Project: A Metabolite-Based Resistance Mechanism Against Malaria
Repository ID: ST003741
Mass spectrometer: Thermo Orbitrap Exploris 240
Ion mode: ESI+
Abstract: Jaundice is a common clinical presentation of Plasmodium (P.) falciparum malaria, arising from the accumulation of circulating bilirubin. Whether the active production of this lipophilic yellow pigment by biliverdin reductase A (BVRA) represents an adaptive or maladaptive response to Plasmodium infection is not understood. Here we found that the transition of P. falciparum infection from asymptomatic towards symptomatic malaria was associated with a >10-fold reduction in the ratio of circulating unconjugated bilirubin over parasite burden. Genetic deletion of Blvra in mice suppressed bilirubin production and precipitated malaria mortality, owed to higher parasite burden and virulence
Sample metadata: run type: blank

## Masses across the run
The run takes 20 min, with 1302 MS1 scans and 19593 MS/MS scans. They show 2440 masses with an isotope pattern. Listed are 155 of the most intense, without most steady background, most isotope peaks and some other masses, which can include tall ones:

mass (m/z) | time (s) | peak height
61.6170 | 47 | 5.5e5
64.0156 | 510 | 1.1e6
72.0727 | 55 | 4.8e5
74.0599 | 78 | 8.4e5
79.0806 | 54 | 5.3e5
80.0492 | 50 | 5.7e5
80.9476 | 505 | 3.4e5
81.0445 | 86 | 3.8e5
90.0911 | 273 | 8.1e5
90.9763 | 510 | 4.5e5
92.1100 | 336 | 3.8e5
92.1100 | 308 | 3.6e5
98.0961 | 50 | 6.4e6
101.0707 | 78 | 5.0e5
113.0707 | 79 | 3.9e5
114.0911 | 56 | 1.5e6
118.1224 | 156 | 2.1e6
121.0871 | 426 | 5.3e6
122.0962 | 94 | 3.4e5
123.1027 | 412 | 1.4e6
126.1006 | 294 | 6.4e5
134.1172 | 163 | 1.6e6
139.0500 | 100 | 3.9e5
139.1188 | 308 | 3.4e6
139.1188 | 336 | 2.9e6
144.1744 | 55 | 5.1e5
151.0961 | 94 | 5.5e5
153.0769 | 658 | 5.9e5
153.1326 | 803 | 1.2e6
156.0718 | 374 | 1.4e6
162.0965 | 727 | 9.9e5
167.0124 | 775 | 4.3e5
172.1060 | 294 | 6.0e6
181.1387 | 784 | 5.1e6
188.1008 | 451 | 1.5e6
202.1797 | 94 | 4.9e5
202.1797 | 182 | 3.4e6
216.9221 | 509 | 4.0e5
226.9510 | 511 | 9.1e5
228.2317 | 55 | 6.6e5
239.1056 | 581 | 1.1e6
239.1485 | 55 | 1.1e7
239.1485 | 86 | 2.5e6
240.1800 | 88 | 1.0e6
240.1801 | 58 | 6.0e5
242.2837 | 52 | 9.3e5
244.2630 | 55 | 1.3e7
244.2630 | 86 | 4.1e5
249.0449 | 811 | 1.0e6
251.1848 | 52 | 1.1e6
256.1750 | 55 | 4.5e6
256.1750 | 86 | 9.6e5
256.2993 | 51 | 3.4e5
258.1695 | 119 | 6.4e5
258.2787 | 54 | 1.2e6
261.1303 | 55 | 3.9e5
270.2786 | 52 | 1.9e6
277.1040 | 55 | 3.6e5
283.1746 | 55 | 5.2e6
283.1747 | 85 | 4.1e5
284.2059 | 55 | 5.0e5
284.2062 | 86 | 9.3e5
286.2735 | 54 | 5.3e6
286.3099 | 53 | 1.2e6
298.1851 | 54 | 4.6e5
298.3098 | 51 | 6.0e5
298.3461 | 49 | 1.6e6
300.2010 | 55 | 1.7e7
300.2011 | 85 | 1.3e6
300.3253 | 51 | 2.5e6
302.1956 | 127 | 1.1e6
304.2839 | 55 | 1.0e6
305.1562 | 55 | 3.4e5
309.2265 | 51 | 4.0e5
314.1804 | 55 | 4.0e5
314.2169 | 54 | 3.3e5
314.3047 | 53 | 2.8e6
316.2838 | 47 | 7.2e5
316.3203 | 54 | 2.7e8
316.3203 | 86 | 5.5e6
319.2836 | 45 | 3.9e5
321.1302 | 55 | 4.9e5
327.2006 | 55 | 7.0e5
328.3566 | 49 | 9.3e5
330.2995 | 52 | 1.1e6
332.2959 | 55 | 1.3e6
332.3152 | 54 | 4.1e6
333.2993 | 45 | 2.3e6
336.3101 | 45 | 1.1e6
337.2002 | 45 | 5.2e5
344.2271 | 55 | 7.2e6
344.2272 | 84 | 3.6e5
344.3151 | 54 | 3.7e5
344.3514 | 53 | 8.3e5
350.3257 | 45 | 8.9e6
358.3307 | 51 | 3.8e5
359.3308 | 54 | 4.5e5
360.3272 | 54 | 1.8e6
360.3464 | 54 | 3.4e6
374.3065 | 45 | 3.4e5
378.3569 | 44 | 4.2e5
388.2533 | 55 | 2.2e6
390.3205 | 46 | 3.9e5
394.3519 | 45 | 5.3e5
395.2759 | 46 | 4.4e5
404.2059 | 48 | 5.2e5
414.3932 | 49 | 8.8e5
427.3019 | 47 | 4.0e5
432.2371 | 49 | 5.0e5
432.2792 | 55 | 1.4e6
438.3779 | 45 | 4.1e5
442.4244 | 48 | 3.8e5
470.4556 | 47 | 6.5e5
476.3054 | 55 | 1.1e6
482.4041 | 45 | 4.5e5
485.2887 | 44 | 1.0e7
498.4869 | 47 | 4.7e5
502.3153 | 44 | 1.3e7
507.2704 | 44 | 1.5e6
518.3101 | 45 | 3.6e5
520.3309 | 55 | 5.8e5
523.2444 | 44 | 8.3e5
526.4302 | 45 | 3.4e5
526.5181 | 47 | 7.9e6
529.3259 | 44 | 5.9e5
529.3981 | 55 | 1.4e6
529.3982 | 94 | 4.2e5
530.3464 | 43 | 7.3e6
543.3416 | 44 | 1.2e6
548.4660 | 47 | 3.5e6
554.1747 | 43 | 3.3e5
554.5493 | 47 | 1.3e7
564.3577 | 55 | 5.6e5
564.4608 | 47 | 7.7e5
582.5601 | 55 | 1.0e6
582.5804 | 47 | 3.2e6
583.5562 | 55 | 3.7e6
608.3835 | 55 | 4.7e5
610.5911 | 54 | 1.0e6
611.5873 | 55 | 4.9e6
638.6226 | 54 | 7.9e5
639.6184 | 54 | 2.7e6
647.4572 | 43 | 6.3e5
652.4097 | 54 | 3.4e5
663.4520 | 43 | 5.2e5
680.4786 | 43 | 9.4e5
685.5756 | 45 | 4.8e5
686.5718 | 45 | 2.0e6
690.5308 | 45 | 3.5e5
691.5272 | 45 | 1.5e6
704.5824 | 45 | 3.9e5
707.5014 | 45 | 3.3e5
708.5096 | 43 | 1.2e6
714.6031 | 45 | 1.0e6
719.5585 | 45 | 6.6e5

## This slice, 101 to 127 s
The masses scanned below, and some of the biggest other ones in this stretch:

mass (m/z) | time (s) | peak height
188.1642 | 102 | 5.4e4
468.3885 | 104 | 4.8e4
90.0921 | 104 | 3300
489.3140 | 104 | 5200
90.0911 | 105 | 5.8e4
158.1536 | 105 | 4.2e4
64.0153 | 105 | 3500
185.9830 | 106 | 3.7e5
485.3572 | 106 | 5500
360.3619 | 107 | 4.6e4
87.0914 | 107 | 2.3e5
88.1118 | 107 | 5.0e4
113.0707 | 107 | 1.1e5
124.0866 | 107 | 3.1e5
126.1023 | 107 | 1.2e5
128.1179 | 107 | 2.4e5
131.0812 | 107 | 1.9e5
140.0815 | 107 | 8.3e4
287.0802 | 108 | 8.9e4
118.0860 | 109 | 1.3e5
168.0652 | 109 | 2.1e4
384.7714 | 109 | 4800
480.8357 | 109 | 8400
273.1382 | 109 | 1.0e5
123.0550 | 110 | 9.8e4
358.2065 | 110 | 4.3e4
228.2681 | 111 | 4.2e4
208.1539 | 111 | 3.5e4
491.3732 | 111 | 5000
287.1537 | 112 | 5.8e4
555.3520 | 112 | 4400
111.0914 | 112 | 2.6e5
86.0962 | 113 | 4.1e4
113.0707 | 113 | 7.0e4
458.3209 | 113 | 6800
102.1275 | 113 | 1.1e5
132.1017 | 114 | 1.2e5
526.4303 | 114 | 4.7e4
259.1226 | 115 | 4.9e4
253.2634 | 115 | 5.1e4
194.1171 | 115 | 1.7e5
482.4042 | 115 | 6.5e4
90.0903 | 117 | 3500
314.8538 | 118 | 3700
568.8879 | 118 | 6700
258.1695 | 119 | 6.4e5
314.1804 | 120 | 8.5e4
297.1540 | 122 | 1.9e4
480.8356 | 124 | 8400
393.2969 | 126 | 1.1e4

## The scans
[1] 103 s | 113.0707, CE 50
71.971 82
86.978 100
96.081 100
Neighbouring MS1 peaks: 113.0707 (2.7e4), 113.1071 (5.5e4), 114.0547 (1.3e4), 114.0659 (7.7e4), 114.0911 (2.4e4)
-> The ion is C5H9N2O+. This scan alone may not settle the call. The spectrum may be mixed.

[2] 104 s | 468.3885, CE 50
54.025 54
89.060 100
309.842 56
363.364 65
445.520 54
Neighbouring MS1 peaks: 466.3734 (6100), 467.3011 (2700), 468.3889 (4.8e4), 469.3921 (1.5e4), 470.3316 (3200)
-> Ion formula probably C24H54NO7+. This scan alone may not settle the call. Much of the strong signal is not assigned to this ion.

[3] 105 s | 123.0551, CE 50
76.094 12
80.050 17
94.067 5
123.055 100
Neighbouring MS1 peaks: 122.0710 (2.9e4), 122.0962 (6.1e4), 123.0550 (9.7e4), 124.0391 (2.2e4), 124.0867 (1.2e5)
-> C6H7N2O+; most likely C6H6N2O as [M+H]+. No structure assigned.

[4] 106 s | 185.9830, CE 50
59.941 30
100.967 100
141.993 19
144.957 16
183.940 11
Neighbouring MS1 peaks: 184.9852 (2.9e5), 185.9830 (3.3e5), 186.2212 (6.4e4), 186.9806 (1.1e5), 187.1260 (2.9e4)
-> Reads as inorganic or metal-containing ion.

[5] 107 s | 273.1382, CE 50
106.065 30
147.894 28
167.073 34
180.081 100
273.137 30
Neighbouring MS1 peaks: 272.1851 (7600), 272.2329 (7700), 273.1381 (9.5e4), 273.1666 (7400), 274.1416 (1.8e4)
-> C19H17N2+; most likely C19H16N2 as [M+H]+. No structure assigned.
Peak assignments: 273.137 C19H17N2+ precursor; 180.081 C13H10N+ loss of C6H7N; 167.073 C12H9N+•; 106.065 C7H8N+ loss of C12H9N

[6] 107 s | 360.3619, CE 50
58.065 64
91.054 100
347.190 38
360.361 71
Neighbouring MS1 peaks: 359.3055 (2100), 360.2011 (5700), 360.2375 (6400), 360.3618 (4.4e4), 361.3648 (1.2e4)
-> Tentatively Cetalkonium, CCCCCCCCCCCCCCCC[N+](C)(C)Cc1ccccc1 or a related isomer (C25H46N, [M]+). Class: Benzene and substituted derivatives.
Possible structures for C25H46N [M]+ (probability): 0.32 Cetalkonium, CCCCCCCCCCCCCCCC[N+](C)(C)Cc1ccccc1; 0.68 something else
Peak assignments: 360.361 C25H46N+ precursor; 91.054 C7H7+; 58.065 C3H8N+

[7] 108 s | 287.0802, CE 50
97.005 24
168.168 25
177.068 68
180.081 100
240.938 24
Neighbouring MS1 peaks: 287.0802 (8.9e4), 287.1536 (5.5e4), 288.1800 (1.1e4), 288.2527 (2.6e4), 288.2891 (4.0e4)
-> Ion formula probably C9H21O6P2+. This scan alone may not settle the call.

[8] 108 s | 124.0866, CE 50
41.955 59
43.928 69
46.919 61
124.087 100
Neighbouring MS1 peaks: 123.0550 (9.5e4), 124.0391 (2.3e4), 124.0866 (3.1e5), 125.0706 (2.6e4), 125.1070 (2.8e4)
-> The ion is C6H10N3+. This scan alone may not settle the call.

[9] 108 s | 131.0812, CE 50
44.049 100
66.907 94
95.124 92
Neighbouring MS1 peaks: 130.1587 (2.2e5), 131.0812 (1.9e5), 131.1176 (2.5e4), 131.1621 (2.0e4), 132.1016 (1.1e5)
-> Ion formula probably C5H11N2O2+.

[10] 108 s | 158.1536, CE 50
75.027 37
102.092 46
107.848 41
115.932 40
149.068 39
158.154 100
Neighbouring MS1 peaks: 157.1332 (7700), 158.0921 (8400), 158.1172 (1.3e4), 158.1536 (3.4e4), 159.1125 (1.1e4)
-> Ion formula probably C9H20NO+. Much of the strong signal is not assigned to this ion.

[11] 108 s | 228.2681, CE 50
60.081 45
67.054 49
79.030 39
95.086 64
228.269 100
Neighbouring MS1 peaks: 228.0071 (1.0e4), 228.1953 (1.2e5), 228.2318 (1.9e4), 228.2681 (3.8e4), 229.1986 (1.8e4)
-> The ion is C15H34N+. The spectrum may be mixed.

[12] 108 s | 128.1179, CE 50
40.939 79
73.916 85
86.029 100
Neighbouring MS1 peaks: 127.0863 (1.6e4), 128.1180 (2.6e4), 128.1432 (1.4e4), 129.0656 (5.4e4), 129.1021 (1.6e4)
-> The ion is C6H14N3+. This ion alone may not settle the call. The spectrum may be mixed.

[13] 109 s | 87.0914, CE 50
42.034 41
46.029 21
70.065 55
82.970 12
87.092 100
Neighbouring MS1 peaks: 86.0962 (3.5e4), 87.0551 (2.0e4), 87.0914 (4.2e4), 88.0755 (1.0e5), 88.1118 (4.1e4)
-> C4H11N2+; most likely C4H10N2 as [M+H]+. No structure assigned.
Peak assignments: 87.092 C4H11N2+ precursor; 70.065 C4H8N+ loss of NH3; 42.034 C2H4N+ loss of C2H7N

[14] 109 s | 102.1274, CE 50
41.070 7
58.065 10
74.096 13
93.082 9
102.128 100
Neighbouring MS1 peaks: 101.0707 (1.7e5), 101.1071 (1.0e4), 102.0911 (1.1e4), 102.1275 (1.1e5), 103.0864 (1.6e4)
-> C6H16N+; most likely C6H15N as [M+H]+. No structure assigned.
Possible structures for C6H15N [M+H]+ (probability): 0.30 Triethylamine, CCN(CC)CC; 0.13 hexylamine, CCCCCCN; 0.57 something else
Peak assignments: 102.128 C6H16N+ precursor; 74.096 C4H12N+ loss of C2H4; 58.065 C3H8N+ loss of C3H8

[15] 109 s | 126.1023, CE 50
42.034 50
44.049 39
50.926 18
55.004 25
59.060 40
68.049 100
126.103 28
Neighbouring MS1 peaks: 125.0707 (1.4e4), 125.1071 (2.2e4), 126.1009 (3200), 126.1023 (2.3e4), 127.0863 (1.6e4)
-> C6H12N3+; most likely C6H11N3 as [M+H]+. No structure assigned.
Peak assignments: 126.103 C6H12N3+ precursor; 68.049 C4H6N+ loss of C2H6N2; 59.060 C2H7N2+ loss of C4H5N; 44.049 C2H6N+ loss of C4H6N2; 42.034 C2H4N+ loss of C4H8N2

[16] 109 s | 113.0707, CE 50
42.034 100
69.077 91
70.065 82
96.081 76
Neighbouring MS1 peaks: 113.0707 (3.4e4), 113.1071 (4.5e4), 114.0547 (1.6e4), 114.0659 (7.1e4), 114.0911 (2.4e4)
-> C5H9N2O+; most likely C5H8N2O as [M+H]+. No structure assigned. The spectrum may be mixed.
Peak assignments: 70.065 C4H8N+ loss of HNCO; 42.034 C2H4N+ loss of C3H5NO

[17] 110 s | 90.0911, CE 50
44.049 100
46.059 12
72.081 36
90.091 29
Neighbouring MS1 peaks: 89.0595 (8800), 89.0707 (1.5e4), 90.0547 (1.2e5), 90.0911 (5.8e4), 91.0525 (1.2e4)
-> C4H12NO+; most likely C4H11NO as [M+H]+. No structure assigned. The spectrum may be mixed.
Possible structures for C4H11NO [M+H]+ (probability): 0.30 Dimethylethanolamine, CN(C)CCO; 0.05 2-(ethylamino)ethanol, CCNCCO; 0.65 something else
Peak assignments: 90.091 C4H12NO+ precursor; 72.081 C4H10N+ loss of H2O; 44.049 C2H6N+ loss of C2H6O

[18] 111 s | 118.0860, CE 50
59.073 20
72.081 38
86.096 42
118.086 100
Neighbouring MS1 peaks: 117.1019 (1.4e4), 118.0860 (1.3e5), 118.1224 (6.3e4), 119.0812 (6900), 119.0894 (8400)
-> The ion is C5H12NO2+. Class: Carboxylic acids and derivatives.
Peak assignments: 118.086 C5H12NO2+ precursor; 72.081 C4H10N+ loss of CH2O2

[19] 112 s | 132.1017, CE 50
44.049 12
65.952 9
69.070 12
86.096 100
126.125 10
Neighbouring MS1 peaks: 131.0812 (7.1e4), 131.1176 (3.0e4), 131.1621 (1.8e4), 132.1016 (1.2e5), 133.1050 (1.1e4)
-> C6H14NO2+; most likely C6H13NO2 as [M+H]+. No structure assigned. Class: Carboxylic acids and derivatives.
Possible structures for C6H13NO2 [M+H]+ (probability): 0.26 Isoleucine, CCC(C)C(N)C(=O)O; 0.08 Leucine, CC(C)CC(N)C(=O)O; 0.66 something else
Peak assignments: 86.096 C5H12N+ loss of CH2O2; 69.070 C5H9+ loss of CH5NO2; 44.049 C2H6N+ loss of C4H8O2

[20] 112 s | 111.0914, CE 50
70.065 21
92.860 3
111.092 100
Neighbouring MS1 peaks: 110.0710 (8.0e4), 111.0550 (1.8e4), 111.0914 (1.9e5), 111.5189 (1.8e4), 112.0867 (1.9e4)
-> The ion is C6H11N2+. This scan alone may not settle the call.
Peak assignments: 111.092 C6H11N2+ precursor; 70.065 C4H8N+ loss of C2H3N

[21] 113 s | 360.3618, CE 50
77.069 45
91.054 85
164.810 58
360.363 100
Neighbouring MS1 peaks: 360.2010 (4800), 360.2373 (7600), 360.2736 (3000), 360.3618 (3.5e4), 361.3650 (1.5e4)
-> Ion formula probably C25H46N+.

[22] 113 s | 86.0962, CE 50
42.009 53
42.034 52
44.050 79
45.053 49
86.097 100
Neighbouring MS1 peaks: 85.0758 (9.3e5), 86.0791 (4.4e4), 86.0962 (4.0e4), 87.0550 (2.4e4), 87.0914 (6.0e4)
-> The ion is C5H12N+.
Peak assignments: 86.097 C5H12N+ precursor; 44.050 C2H6N+ loss of C3H6; 42.034 C2H4N+ loss of C3H8

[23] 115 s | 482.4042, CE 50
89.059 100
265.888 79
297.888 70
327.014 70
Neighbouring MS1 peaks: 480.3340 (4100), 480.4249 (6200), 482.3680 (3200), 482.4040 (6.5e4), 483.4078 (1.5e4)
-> The ion is C25H56NO7+. This scan alone may not settle the call. Much of the strong signal is not assigned to this ion.

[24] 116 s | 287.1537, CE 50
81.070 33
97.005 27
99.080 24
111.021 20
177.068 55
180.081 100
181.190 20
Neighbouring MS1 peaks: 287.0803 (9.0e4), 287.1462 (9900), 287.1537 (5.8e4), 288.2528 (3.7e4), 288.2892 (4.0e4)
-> No confident formula. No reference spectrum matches. The spectrum may be mixed.

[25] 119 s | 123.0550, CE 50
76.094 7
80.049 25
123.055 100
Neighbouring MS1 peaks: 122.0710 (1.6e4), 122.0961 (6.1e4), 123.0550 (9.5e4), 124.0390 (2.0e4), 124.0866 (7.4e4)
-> C6H7N2O+; most likely C6H6N2O as [M+H]+. No structure assigned. This scan alone may not settle the call.
Possible structures for C6H6N2O [M+H]+ (probability): 0.45 Nicotinamide, NC(=O)c1cccnc1; 0.09 Isonicotinamide, NC(=O)c1ccncc1; 0.46 something else
Peak assignments: 123.055 C6H7N2O+ precursor; 80.049 C5H6N+ loss of HNCO

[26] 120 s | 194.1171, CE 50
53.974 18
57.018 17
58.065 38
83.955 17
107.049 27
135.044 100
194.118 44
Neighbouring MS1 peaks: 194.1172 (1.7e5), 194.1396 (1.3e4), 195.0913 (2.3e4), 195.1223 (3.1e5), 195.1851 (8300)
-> Losses from the precursor: C3H9N to 135.044. No confident formula. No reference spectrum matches.

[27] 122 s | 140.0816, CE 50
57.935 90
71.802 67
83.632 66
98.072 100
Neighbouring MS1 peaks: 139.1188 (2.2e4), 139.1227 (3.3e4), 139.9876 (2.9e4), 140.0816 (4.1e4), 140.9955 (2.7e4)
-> The ion is C6H10N3O+. This scan alone may not settle the call. Much of the strong signal is not assigned to this ion.

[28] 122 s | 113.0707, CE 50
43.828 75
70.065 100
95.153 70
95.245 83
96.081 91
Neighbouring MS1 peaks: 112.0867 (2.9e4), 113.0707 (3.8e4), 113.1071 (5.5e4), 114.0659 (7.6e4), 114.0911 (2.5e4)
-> C5H9N2O+; most likely C5H8N2O as [M+H]+. No structure assigned. The spectrum may be mixed.

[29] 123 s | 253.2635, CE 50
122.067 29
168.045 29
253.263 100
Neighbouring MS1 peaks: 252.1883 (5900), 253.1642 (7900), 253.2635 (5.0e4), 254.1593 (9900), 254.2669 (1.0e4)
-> Ion formula probably C16H33N2+. This scan alone may not settle the call.

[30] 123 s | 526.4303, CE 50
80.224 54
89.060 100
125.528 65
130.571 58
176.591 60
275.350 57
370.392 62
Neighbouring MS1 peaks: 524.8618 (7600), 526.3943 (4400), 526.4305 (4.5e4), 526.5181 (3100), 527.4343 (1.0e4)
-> Ion formula probably C27H60NO8+. This scan alone may not settle the call. Much of the strong signal is not assigned to this ion.

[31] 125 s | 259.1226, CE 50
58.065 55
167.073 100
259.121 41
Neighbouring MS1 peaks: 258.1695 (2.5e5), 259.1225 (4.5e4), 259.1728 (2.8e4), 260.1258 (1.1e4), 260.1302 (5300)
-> Ion formula probably C18H15N2+.
Peak assignments: 259.121 C18H15N2+ precursor; 167.073 C12H9N+•

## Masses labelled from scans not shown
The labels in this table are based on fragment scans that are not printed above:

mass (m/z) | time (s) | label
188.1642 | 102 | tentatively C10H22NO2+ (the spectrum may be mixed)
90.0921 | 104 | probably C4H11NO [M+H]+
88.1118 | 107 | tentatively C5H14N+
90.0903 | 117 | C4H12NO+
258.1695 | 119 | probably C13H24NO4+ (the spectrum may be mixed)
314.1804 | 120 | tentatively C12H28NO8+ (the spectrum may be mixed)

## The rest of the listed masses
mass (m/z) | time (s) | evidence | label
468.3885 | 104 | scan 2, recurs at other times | tentatively C24H54NO7+ (the spectrum may be mixed) (perhaps background, or a peak's tail)
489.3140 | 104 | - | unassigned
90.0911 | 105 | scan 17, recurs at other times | probably C4H11NO [M+H]+ (the spectrum may be mixed) (perhaps background, or a peak's tail)
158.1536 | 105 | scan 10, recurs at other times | tentatively C9H20NO+ (the spectrum may be mixed) (perhaps background, or a peak's tail)
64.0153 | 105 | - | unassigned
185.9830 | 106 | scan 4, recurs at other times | probably an inorganic or metal-containing ion (perhaps background, or a peak's tail)
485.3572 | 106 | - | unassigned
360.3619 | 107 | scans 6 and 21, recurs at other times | tentatively Cetalkonium or an isomer, C25H46N [M]+, usually a lab contaminant (perhaps background, or a peak's tail)
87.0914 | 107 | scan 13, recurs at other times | probably C4H10N2 [M+H]+ (perhaps background, or a peak's tail)
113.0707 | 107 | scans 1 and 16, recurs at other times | probably C5H8N2O [M+H]+ (the spectrum may be mixed) (perhaps background, or a peak's tail)
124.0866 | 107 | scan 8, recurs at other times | probably C6H10N3+ (perhaps background, or a peak's tail)
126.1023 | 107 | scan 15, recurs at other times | probably C6H11N3 [M+H]+ (perhaps background, or a peak's tail)
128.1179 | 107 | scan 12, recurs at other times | probably C6H14N3+ (the spectrum may be mixed) (perhaps background, or a peak's tail)
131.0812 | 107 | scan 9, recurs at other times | tentatively C5H11N2O2+ (perhaps background, or a peak's tail)
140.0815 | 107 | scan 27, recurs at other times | probably C6H10N3O+ (the spectrum may be mixed) (perhaps background, or a peak's tail)
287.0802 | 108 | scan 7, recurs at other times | tentatively C9H21O6P2+ (perhaps background, or a peak's tail)
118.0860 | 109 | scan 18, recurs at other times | C5H12NO2+ (perhaps background, or a peak's tail)
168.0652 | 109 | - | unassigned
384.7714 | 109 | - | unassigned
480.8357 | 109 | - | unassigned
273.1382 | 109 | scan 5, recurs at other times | probably C19H16N2 [M+H]+ (perhaps background, or a peak's tail)
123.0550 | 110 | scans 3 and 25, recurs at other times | probably C6H6N2O [M+H]+ (perhaps background, or a peak's tail)
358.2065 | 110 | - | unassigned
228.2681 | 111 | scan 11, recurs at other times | probably C15H34N+ (the spectrum may be mixed) (perhaps background, or a peak's tail)
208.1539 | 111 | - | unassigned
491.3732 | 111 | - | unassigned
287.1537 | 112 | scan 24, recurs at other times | unassigned (perhaps background, or a peak's tail)
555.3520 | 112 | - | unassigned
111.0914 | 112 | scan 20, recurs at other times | probably C6H11N2+ (perhaps background, or a peak's tail)
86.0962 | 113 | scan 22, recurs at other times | C5H12N+ (perhaps background, or a peak's tail)
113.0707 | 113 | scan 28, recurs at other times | probably C5H8N2O [M+H]+ (the spectrum may be mixed) (perhaps background, or a peak's tail)
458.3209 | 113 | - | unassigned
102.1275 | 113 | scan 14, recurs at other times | probably C6H15N [M+H]+ (perhaps background, or a peak's tail)
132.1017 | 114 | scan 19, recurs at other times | probably C6H13NO2 [M+H]+ (perhaps background, or a peak's tail)
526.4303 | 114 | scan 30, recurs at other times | tentatively C27H60NO8+ (the spectrum may be mixed) (perhaps background, or a peak's tail)
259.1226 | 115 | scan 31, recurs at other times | tentatively C18H15N2+ (perhaps background, or a peak's tail)
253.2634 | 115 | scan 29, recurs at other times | tentatively C16H33N2+ (perhaps background, or a peak's tail)
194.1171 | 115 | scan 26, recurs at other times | unassigned (perhaps background, or a peak's tail)
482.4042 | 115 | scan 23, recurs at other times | probably C25H56NO7+ (the spectrum may be mixed) (perhaps background, or a peak's tail)
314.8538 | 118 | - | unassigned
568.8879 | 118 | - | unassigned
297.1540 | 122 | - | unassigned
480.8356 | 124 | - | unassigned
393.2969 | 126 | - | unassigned